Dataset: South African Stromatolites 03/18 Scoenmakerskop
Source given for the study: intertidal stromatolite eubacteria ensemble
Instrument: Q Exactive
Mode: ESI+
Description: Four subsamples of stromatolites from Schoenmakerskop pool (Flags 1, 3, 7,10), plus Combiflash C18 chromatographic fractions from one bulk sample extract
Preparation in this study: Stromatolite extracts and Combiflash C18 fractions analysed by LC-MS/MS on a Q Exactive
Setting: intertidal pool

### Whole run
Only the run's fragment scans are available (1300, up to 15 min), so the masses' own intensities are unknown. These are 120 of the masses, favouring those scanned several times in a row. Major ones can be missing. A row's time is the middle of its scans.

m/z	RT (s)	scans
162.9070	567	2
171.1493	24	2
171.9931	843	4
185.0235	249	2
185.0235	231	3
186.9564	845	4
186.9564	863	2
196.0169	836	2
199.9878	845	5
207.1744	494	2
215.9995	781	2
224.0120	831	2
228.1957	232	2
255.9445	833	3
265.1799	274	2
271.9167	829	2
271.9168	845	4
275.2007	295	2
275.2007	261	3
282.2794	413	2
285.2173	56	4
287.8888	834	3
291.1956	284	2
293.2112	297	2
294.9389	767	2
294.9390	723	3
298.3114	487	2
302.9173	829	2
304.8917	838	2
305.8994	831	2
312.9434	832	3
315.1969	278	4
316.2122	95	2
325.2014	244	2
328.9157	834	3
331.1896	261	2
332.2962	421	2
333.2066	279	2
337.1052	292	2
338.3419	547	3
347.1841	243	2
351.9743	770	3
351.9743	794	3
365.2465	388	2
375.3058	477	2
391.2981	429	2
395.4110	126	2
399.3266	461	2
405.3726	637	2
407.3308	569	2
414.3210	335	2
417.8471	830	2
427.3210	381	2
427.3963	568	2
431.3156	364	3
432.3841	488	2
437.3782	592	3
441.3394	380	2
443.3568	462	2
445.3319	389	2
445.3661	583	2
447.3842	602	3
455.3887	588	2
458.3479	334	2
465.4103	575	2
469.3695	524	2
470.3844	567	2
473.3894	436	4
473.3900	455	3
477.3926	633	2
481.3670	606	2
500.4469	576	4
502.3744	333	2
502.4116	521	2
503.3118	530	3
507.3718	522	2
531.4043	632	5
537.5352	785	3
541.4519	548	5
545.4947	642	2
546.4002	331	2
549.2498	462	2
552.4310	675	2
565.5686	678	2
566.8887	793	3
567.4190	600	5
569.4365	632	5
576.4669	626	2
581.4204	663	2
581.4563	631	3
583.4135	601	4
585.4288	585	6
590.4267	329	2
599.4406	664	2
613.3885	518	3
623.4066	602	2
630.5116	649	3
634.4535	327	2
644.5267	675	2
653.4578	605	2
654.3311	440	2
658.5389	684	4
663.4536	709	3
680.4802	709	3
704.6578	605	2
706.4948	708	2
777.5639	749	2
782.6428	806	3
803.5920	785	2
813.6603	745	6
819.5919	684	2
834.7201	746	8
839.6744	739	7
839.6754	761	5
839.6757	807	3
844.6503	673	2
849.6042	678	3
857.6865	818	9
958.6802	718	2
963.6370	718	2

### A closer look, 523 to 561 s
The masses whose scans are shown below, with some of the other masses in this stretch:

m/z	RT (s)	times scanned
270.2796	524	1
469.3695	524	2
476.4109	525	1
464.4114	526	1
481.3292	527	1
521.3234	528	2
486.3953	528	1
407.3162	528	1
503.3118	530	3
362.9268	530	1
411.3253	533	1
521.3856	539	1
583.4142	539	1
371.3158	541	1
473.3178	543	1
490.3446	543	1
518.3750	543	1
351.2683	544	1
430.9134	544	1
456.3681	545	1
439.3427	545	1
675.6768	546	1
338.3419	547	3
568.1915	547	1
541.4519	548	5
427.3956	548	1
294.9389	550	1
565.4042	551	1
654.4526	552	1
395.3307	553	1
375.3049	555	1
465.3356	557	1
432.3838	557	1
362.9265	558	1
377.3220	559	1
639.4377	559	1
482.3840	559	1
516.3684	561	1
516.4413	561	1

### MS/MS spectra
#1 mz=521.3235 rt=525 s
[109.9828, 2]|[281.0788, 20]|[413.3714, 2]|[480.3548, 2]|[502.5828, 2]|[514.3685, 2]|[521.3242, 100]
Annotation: Tentative composition C28H50KO6+. Another ion of the same compound would help confirm this. Estimated probability 0.54.
Assigned peaks:
  m/z 281.0788 C12H18KO5+
  m/z 521.3242 C28H50KO6+ precursor

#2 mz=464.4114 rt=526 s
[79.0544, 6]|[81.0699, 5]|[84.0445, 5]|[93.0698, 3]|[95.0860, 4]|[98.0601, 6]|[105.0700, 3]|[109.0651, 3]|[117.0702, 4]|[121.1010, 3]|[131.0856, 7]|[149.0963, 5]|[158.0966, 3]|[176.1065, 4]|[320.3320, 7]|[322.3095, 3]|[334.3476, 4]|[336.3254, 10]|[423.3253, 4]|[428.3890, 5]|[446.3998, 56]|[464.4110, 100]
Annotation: A weak lead: Cer 29:3;O2, C29H53NO3, [M+H]+. Estimated probability 0.55.
Assigned peaks:
  m/z 79.0544 C6H7+
  m/z 81.0699 C6H9+
  m/z 84.0445 C4H6NO+
  m/z 93.0698 C7H9+
  m/z 95.0860 C7H11+
  m/z 98.0601 C5H8NO+
  m/z 105.0700 C8H9+
  m/z 109.0651 C7H9O+
  m/z 117.0702 C9H9+
  m/z 121.1010 C9H13+
  m/z 131.0856 C10H11+
  m/z 149.0963 C10H13O+
  m/z 158.0966 C11H12N+
  m/z 176.1065 C11H14NO+
  m/z 320.3320 C22H42N+
  m/z 322.3095 C21H40NO+
  m/z 334.3476 C23H44N+
  m/z 336.3254 C22H42NO+
  m/z 428.3890 C29H50NO+ loss of 2 H2O
  m/z 446.3998 C29H52NO2+ loss of H2O
  m/z 464.4110 C29H54NO3+ precursor

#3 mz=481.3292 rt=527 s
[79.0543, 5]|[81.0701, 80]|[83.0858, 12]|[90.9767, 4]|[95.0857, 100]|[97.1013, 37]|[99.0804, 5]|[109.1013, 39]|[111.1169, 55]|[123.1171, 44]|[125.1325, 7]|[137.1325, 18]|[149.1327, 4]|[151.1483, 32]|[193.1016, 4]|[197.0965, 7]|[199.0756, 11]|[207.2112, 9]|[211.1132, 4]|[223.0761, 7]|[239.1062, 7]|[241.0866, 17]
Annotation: Fragments with one fitting formula: 151.1483 C11H19+, 137.1325 C10H17+, 125.1325 C9H17+, 123.1171 C9H15+, 111.1169 C8H15+, 109.1013 C8H13+, 97.1013 C7H13+, 95.0857 C7H11+, 83.0858 C6H11+, 81.0701 C6H9+, 79.0543 C6H7+. Formula candidates: C24H50O7P+, score 0.23; C31H45O4+, score 0.18; C26H45N2O6+, score 0.13. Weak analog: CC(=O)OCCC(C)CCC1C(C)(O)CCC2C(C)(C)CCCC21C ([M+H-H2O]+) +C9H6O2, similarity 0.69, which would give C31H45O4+.

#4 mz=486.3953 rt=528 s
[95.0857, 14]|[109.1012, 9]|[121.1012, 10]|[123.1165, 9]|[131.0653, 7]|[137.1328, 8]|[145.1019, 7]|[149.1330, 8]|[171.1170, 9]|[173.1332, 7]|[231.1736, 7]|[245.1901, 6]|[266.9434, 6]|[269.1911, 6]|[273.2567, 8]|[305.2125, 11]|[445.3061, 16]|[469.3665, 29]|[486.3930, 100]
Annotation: Appears at about the same time as scan 2, and the two masses fit one molecule, C29H53NO3, as [M+H]+ there and [M+Na]+ here. Without that clue: Tentative composition C31H52NO3+. Estimated probability 0.81.
Assigned peaks:
  m/z 95.0857 C7H11+
  m/z 109.1012 C8H13+
  m/z 121.1012 C9H13+
  m/z 123.1165 C9H15+
  m/z 137.1328 C10H17+
  m/z 145.1019 C11H13+
  m/z 149.1330 C11H17+
  m/z 171.1170 C13H15+
  m/z 173.1332 C13H17+
  m/z 231.1736 C16H23O+
  m/z 245.1901 C17H25O+
  m/z 269.1911 C19H25O+
  m/z 273.2567 C20H33+
  m/z 305.2125 C19H29O3+
  m/z 469.3665 C31H49O3+ loss of NH3
  m/z 486.3930 C31H52NO3+ precursor
Ranked candidates for C31H48O3 [M+NH4]+:
  Methyl oleanonate, COC(=O)C12CCC(C)(C)CC1C1=CCC3C4(C)CCC(=O)C(C)(C)C4CCC3(C)C1(C)CC2: 8%
  methyl betulonate, C=C(C)C1CCC2(C(=O)OC)CCC3(C)C(CCC4C5(C)CCC(=O)C(C)(C)C5CCC43C)C12: 4%
  COC(=O)C1(C)CCC2(C)CCC3(C)C(=CCC4C5(C)CCC(=O)C(C)(C)C5CCC43C)C2C1: 4%
  something else: 84%

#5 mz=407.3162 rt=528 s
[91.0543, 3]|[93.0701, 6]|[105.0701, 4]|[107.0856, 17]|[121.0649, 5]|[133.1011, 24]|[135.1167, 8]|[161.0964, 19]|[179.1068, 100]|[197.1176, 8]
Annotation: Ion C25H43O4+, likely [M+H]+ of C25H42O4; structure open. Estimated probability 0.91.
Assigned peaks:
  m/z 93.0701 C7H9+
  m/z 107.0856 C8H11+
  m/z 121.0649 C8H9O+
  m/z 133.1011 C10H13+
  m/z 135.1167 C10H15+
  m/z 161.0964 C11H13O+
  m/z 179.1068 C11H15O2+
  m/z 197.1176 C11H17O3+
Ranked candidates for C25H42O4 [M+H]+:
  CCCCCCCCCCCCCC(=O)OC1CC(C)(C)C2=CC(=O)OC2(C)C1 (in silico): 21%
  something else: 79%

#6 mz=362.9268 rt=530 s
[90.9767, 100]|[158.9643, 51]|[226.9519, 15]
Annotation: Likely salt cluster ion. Estimated probability 0.94.

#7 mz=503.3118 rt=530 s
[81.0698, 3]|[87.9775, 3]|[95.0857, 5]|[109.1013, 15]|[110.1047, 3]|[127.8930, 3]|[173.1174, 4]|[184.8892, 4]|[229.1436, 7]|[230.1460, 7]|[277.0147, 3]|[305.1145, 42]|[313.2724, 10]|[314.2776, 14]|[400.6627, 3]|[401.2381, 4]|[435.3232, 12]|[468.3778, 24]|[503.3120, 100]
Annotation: Fragments with one fitting formula: 173.1174 C9H17O3+, 109.1013 C8H13+, 95.0857 C7H11+, 81.0698 C6H9+.

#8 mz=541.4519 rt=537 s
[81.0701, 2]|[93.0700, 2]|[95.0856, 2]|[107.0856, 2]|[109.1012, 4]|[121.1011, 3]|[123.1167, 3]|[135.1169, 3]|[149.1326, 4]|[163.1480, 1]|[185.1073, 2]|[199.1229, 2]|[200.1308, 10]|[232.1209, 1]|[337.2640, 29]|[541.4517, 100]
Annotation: Tentatively Sandacrabin A, CC(C)=CCCC(C)=CCCC(C)=CCn1c(C=C(C)CCC=C(C)CCC=C(C)C)nc2cc(C)c(C)cc21 (C38H56N2, [M+H]+). Estimated probability 0.63.
Assigned peaks:
  m/z 81.0701 C6H9+
  m/z 93.0700 C7H9+
  m/z 95.0856 C7H11+
  m/z 107.0856 C8H11+
  m/z 109.1012 C8H13+
  m/z 121.1011 C9H13+
  m/z 123.1167 C9H15+
  m/z 135.1169 C10H15+
  m/z 149.1326 C11H17+
  m/z 163.1480 C12H19+
  m/z 185.1073 C12H13N2+
  m/z 199.1229 C13H15N2+
  m/z 200.1308 C13H16N2+•
  m/z 337.2640 C23H33N2+
  m/z 541.4517 C38H57N2+ precursor
Ranked candidates for C38H56N2 [M+H]+:
  Sandacrabin A, CC(C)=CCCC(C)=CCCC(C)=CCn1c(C=C(C)CCC=C(C)CCC=C(C)C)nc2cc(C)c(C)cc21: 63%
  something else: 37%

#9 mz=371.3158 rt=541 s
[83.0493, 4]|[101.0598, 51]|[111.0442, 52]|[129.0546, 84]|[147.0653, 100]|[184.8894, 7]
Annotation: Likely Di(2-ethylhexyl) adipate, CCCCC(CC)COC(=O)CCCCC(=O)OCC(CC)CCCC (C22H42O4, [M+H]+). Estimated probability 0.71. Class: Fatty Acyls.
Assigned peaks:
  m/z 83.0493 C5H7O+
  m/z 101.0598 C5H9O2+
  m/z 111.0442 C6H7O2+
  m/z 129.0546 C6H9O3+
  m/z 147.0653 C6H11O4+
Ranked candidates for C22H42O4 [M+H]+:
  Di(2-ethylhexyl) adipate, CCCCC(CC)COC(=O)CCCCC(=O)OCC(CC)CCCC: 71%
  bis(2,2,4-trimethylpentyl) hexanedioate, CC(C)CC(C)(C)COC(=O)CCCCC(=O)OCC(C)(C)CC(C)C: 5%
  Dioctyl adipate, CCCCCCCCOC(=O)CCCCC(=O)OCCCCCCCC: 4%
  something else: 20%

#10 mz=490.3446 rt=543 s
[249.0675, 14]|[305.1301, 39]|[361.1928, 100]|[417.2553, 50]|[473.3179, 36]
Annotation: Tentative composition C29H49NO3P+. Estimated probability 0.78. Class: Benzene and substituted derivatives.
Assigned peaks:
  m/z 249.0675 C13H14O3P+
  m/z 305.1301 C17H22O3P+
  m/z 361.1928 C21H30O3P+
  m/z 417.2553 C25H38O3P+ loss of C4H11N
  m/z 473.3179 C29H46O3P+ loss of NH3

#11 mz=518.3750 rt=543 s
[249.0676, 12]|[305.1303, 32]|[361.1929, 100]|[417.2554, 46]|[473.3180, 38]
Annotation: Mass differences fit C2H7N to 473.3180. Formula candidates: C31H53NO3P+, score 0.12.

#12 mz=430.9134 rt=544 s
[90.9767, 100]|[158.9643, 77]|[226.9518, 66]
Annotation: Likely salt cluster ion. Estimated probability 0.80.

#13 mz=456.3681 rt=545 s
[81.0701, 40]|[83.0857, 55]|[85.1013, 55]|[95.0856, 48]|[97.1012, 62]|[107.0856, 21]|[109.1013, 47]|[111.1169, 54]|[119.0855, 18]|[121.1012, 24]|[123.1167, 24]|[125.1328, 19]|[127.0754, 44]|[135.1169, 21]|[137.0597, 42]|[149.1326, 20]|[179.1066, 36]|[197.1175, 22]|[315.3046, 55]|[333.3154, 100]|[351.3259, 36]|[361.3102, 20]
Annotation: Ion C26H50NO5+, likely [M+NH4]+ of C26H46O5; structure open. Estimated probability 0.97.
Assigned peaks:
  m/z 81.0701 C6H9+
  m/z 83.0857 C6H11+
  m/z 85.1013 C6H13+
  m/z 95.0856 C7H11+
  m/z 97.1012 C7H13+
  m/z 107.0856 C8H11+
  m/z 109.1013 C8H13+
  m/z 111.1169 C8H15+
  m/z 119.0855 C9H11+
  m/z 121.1012 C9H13+
  m/z 123.1167 C9H15+
  m/z 125.1328 C9H17+
  m/z 127.0754 C7H11O2+
  m/z 135.1169 C10H15+
  m/z 137.0597 C8H9O2+
  m/z 149.1326 C11H17+
  m/z 179.1066 C11H15O2+
  m/z 197.1175 C11H17O3+
  m/z 315.3046 C23H39+
  m/z 333.3154 C23H41O+
  m/z 351.3259 C23H43O2+
  m/z 361.3102 C24H41O2+

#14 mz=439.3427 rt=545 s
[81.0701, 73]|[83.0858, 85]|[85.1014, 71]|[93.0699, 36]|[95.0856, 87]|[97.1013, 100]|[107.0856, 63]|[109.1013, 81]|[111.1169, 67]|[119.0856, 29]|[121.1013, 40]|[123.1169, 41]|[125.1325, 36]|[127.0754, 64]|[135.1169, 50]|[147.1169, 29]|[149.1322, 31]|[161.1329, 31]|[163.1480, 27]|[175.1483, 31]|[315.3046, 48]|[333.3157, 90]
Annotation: Elutes with scan 13, and the two masses fit one molecule, C26H46O5, as [M+NH4]+ there and [M+H]+ here. So this ion is probably C26H47O5+.
Assigned peaks:
  m/z 81.0701 C6H9+
  m/z 83.0858 C6H11+
  m/z 85.1014 C6H13+
  m/z 93.0699 C7H9+
  m/z 95.0856 C7H11+
  m/z 97.1013 C7H13+
  m/z 107.0856 C8H11+
  m/z 109.1013 C8H13+
  m/z 111.1169 C8H15+
  m/z 119.0856 C9H11+
  m/z 121.1013 C9H13+
  m/z 123.1169 C9H15+
  m/z 125.1325 C9H17+
  m/z 127.0754 C7H11O2+
  m/z 135.1169 C10H15+
  m/z 147.1169 C11H15+
  m/z 149.1322 C11H17+
  m/z 161.1329 C12H17+
  m/z 163.1480 C12H19+
  m/z 175.1483 C13H19+
  m/z 315.3046 C23H39+
  m/z 333.3157 C23H41O+

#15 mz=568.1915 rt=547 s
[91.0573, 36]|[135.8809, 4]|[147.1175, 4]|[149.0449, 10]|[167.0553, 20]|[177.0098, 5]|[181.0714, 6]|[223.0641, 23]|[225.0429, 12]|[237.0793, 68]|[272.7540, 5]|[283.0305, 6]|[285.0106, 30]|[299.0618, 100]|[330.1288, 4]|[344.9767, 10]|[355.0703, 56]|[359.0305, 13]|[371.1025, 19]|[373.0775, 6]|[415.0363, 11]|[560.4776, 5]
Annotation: Likely siloxane background ion. Estimated probability 0.95.

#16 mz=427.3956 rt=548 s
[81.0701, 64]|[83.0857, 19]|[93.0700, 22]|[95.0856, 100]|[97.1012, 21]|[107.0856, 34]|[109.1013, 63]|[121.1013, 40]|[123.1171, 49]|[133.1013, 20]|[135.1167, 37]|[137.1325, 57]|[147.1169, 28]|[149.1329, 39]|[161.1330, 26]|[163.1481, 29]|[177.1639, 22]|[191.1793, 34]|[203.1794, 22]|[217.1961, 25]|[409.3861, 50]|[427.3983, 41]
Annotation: Ion C30H51O+, likely [M+H]+ of C30H50O; structure open. Estimated probability 0.93. Class: Prenol lipids.
Assigned peaks:
  m/z 81.0701 C6H9+
  m/z 83.0857 C6H11+
  m/z 93.0700 C7H9+
  m/z 95.0856 C7H11+
  m/z 97.1012 C7H13+
  m/z 107.0856 C8H11+
  m/z 109.1013 C8H13+
  m/z 121.1013 C9H13+
  m/z 123.1171 C9H15+
  m/z 133.1013 C10H13+
  m/z 135.1167 C10H15+
  m/z 137.1325 C10H17+
  m/z 147.1169 C11H15+
  m/z 149.1329 C11H17+
  m/z 161.1330 C12H17+
  m/z 163.1481 C12H19+
  m/z 177.1639 C13H21+
  m/z 191.1793 C14H23+
  m/z 203.1794 C15H23+
  m/z 217.1961 C16H25+
  m/z 427.3983 C30H51O+ precursor
Ranked candidates for C30H50O [M+H]+:
  Friedelin, CC1C(=O)CCC2C1(C)CCC1C2(C)CCC2(C)C3CC(C)(C)CCC3(C)CCC12C: 48%
  Germanicol, CC1(C)C=C2C3CCC4C5(C)CCC(O)C(C)(C)C5CCC4(C)C3(C)CCC2(C)CC1: 8%
  CC1C(=O)CCC2C1(C)CCC1(C)C3(C)CCC4(C)CCC(C)(C)CC4C3CCC21C: 5%
  CC1CC(C)(C)CC2C1CCC1(C)C3CCC4(C)C(C)C(=O)CCC4C3(C)CCC21C: 3%
  something else: 36%

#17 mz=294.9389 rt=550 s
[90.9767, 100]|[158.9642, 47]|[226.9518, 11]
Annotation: Likely salt cluster ion. Estimated probability 0.80.

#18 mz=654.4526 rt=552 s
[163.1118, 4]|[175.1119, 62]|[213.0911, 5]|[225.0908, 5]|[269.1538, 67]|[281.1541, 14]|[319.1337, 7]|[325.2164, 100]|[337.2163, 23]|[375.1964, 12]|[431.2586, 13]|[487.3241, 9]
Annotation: Tentatively CC(C)(C)c1ccc(O)c(Cc2cc(C(C)(C)C)cc(Cc3cc(C(C)(C)C)cc(Cc4cc(C(C)(C)C)ccc4O)c3O)c2O)c1 or a related isomer (C43H56O4, [M+NH4]+). Estimated probability 0.50. Class: Benzene and substituted derivatives.
Assigned peaks:
  m/z 163.1118 C11H15O+
  m/z 175.1119 C12H15O+
  m/z 213.0911 C14H13O2+
  m/z 225.0908 C15H13O2+
  m/z 269.1538 C18H21O2+
  m/z 281.1541 C19H21O2+
  m/z 319.1337 C21H19O3+
  m/z 325.2164 C22H29O2+
  m/z 337.2163 C23H29O2+
  m/z 375.1964 C25H27O3+
  m/z 431.2586 C29H35O3+
Ranked candidates for C43H56O4 [M+NH4]+:
  CC(C)(C)c1ccc(O)c(Cc2cc(C(C)(C)C)cc(Cc3cc(C(C)(C)C)cc(Cc4cc(C(C)(C)C)ccc4O)c3O)c2O)c1: 28%
  CC(C)(C)c1cc(Cc2ccc(O)c(C(C)(C)C)c2)c(O)c(Cc2cc(C(C)(C)C)cc(Cc3ccc(O)c(C(C)(C)C)c3)c2O)c1: 6%
  CC(C)(C)c1cc(C(c2ccc(O)c(C(C)(C)C)c2)C(C)(c2ccc(O)c(C(C)(C)C)c2)c2ccc(O)c(C(C)(C)C)c2)ccc1O: 4%
  something else: 62%

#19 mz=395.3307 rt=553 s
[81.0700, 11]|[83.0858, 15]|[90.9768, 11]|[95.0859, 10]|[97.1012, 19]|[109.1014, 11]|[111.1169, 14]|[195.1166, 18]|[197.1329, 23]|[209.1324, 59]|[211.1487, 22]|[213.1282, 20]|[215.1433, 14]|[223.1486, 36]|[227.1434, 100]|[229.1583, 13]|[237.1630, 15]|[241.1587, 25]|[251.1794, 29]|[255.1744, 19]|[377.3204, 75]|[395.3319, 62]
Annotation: Ion formula C28H43O+; adduct and structure open. Estimated probability 1.00.
Assigned peaks:
  m/z 81.0700 C6H9+
  m/z 83.0858 C6H11+
  m/z 95.0859 C7H11+
  m/z 97.1012 C7H13+
  m/z 109.1014 C8H13+
  m/z 111.1169 C8H15+
  m/z 195.1166 C15H15+
  m/z 197.1329 C15H17+
  m/z 209.1324 C16H17+
  m/z 211.1487 C16H19+
  m/z 213.1282 C15H17O+
  m/z 215.1433 C15H19O+
  m/z 223.1486 C17H19+
  m/z 227.1434 C16H19O+
  m/z 229.1583 C16H21O+
  m/z 237.1630 C18H21+
  m/z 241.1587 C17H21O+
  m/z 251.1794 C19H23+
  m/z 255.1744 C18H23O+
  m/z 377.3204 C28H41+ loss of H2O
  m/z 395.3319 C28H43O+ precursor

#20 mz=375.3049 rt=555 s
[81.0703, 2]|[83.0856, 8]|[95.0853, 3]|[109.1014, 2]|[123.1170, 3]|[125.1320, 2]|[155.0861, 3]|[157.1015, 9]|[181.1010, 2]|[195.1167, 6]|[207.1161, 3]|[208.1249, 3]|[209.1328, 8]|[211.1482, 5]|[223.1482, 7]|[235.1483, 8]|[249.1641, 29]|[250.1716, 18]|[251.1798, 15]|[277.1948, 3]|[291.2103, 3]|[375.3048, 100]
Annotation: Formula candidates: C28H39+, score 0.89. Assuming C28H39+: fragments: 291.2103 C22H27+, 277.1948 C21H25+, 251.1798 C19H23+, 249.1641 C19H21+, 235.1483 C18H19+, 223.1482 C17H19+, 211.1482 C16H19+, 209.1328 C16H17+, 207.1161 C16H15+, 195.1167 C15H15+, 181.1010 C14H13+, 157.1015 C12H13+, 155.0861 C12H11+, 125.1320 C9H17+, 123.1170 C9H15+, 109.1014 C8H13+, 95.0853 C7H11+, 83.0856 C6H11+, 81.0703 C6H9+.

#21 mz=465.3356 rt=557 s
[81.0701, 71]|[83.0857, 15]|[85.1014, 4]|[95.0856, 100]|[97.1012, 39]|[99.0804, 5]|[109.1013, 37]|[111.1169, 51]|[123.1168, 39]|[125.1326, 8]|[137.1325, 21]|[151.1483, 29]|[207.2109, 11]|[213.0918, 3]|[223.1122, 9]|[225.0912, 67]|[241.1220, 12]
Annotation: Fragments with one fitting formula: 151.1483 C11H19+, 137.1325 C10H17+, 125.1326 C9H17+, 123.1168 C9H15+, 111.1169 C8H15+, 109.1013 C8H13+, 97.1012 C7H13+, 95.0856 C7H11+, 83.0857 C6H11+, 81.0701 C6H9+. Formula candidates: C31H45O3+, score 0.48; C24H50O6P+, score 0.09.

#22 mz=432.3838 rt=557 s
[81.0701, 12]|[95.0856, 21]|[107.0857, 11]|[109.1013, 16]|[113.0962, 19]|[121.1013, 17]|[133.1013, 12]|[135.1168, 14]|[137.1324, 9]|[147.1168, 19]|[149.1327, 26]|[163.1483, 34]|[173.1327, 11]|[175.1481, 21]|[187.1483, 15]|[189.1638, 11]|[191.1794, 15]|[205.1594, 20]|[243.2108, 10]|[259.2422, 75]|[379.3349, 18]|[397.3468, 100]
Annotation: Ion C28H50NO2+, likely [M+NH4]+ of C28H46O2; structure open. Estimated probability 0.83.
Assigned peaks:
  m/z 81.0701 C6H9+
  m/z 95.0856 C7H11+
  m/z 107.0857 C8H11+
  m/z 109.1013 C8H13+
  m/z 113.0962 C7H13O+
  m/z 121.1013 C9H13+
  m/z 133.1013 C10H13+
  m/z 135.1168 C10H15+
  m/z 137.1324 C10H17+
  m/z 147.1168 C11H15+
  m/z 149.1327 C11H17+
  m/z 163.1483 C12H19+
  m/z 173.1327 C13H17+
  m/z 175.1481 C13H19+
  m/z 187.1483 C14H19+
  m/z 189.1638 C14H21+
  m/z 191.1794 C14H23+
  m/z 205.1594 C14H21O+
  m/z 243.2108 C18H27+
  m/z 259.2422 C19H31+
  m/z 379.3349 C28H43+ loss of 2 H2O + NH3
  m/z 397.3468 C28H45O+ loss of H2O + NH3

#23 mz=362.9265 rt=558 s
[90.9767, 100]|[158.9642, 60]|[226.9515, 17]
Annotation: Likely salt cluster ion. Estimated probability 0.94.

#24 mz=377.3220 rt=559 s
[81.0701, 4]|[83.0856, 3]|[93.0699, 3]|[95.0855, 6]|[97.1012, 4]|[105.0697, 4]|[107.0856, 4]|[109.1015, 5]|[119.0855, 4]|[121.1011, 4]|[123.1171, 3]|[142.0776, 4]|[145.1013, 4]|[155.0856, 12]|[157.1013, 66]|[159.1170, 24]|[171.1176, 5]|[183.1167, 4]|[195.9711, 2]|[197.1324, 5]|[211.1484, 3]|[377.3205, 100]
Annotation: Ion formula C28H41+; adduct and structure open. Estimated probability 0.92.
Assigned peaks:
  m/z 81.0701 C6H9+
  m/z 83.0856 C6H11+
  m/z 95.0855 C7H11+
  m/z 97.1012 C7H13+
  m/z 105.0697 C8H9+
  m/z 107.0856 C8H11+
  m/z 109.1015 C8H13+
  m/z 119.0855 C9H11+
  m/z 121.1011 C9H13+
  m/z 123.1171 C9H15+
  m/z 145.1013 C11H13+
  m/z 155.0856 C12H11+
  m/z 157.1013 C12H13+
  m/z 159.1170 C12H15+
  m/z 171.1176 C13H15+
  m/z 183.1167 C14H15+
  m/z 197.1324 C15H17+
  m/z 211.1484 C16H19+
  m/z 377.3205 C28H41+ precursor

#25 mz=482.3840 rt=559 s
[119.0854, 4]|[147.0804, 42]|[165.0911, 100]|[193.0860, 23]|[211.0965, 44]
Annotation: Level 4: C28H52NO5+.
Assigned peaks:
  m/z 147.0804 C10H11O+
  m/z 165.0911 C10H13O2+
  m/z 193.0860 C11H13O3+
  m/z 211.0965 C11H15O4+

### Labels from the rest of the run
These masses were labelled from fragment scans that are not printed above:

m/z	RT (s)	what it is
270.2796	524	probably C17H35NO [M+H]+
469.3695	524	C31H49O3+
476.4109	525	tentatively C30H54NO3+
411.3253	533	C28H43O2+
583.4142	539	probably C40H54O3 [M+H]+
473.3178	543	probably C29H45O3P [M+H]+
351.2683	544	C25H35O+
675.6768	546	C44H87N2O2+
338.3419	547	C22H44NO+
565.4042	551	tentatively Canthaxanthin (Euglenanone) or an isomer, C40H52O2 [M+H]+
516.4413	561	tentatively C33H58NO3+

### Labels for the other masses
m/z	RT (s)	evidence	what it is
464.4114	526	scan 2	tentatively Cer 29:3;O2, C29H53NO3 [M+H]+
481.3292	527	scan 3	unlabelled
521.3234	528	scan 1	tentatively C28H50KO6+
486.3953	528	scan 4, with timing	tentatively C31H52NO3+, though it may just be [M+Na]+ of the molecule that gives 464.4114 (tentatively Cer 29:3;O2)
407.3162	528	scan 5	probably C25H42O4 [M+H]+
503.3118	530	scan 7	unlabelled
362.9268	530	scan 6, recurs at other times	probably a salt cluster ion (perhaps background, or a peak's tail)
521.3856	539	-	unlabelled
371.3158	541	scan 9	likely Di(2-ethylhexyl) adipate, C22H42O4 [M+H]+, usually a lab contaminant
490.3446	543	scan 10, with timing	probably [M+NH4]+ of the molecule that gives 473.3178 (C29H45O3P)
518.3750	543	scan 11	unlabelled
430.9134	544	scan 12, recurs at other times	probably a salt cluster ion (perhaps background, or a peak's tail)
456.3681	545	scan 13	probably C26H46O5 [M+NH4]+
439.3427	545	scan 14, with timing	probably [M+H]+ of the molecule that gives 456.3681 (C26H46O5)
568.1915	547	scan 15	probably a siloxane background ion
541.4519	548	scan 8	tentatively Sandacrabin A, C38H56N2 [M+H]+
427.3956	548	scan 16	probably C30H50O [M+H]+
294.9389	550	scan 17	probably a salt cluster ion
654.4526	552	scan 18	tentatively CC(C)(C)c1ccc(O)c(Cc2cc(C(C)(C)C)cc(Cc3cc(C(C)(C)C)cc(Cc4cc(C(C)(C)C)ccc4O)c3O)c2O)c1 or an isomer, C43H56O4 [M+NH4]+, usually a lab contaminant
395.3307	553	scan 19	C28H43O+
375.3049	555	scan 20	unlabelled
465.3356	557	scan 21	unlabelled
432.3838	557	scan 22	probably C28H46O2 [M+NH4]+
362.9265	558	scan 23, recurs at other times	probably a salt cluster ion (perhaps background, or a peak's tail)
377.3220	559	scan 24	C28H41+
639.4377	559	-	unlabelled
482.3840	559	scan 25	C28H52NO5+
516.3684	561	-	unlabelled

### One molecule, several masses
- At 543 s, 2 masses probably come from one molecule, C29H45O3P: 473.3178 [M+H]+ and 490.3446 [M+NH4]+.
- At 545 s, 2 masses probably come from one molecule, C26H46O5: 456.3681 [M+NH4]+ and 439.3427 [M+H]+.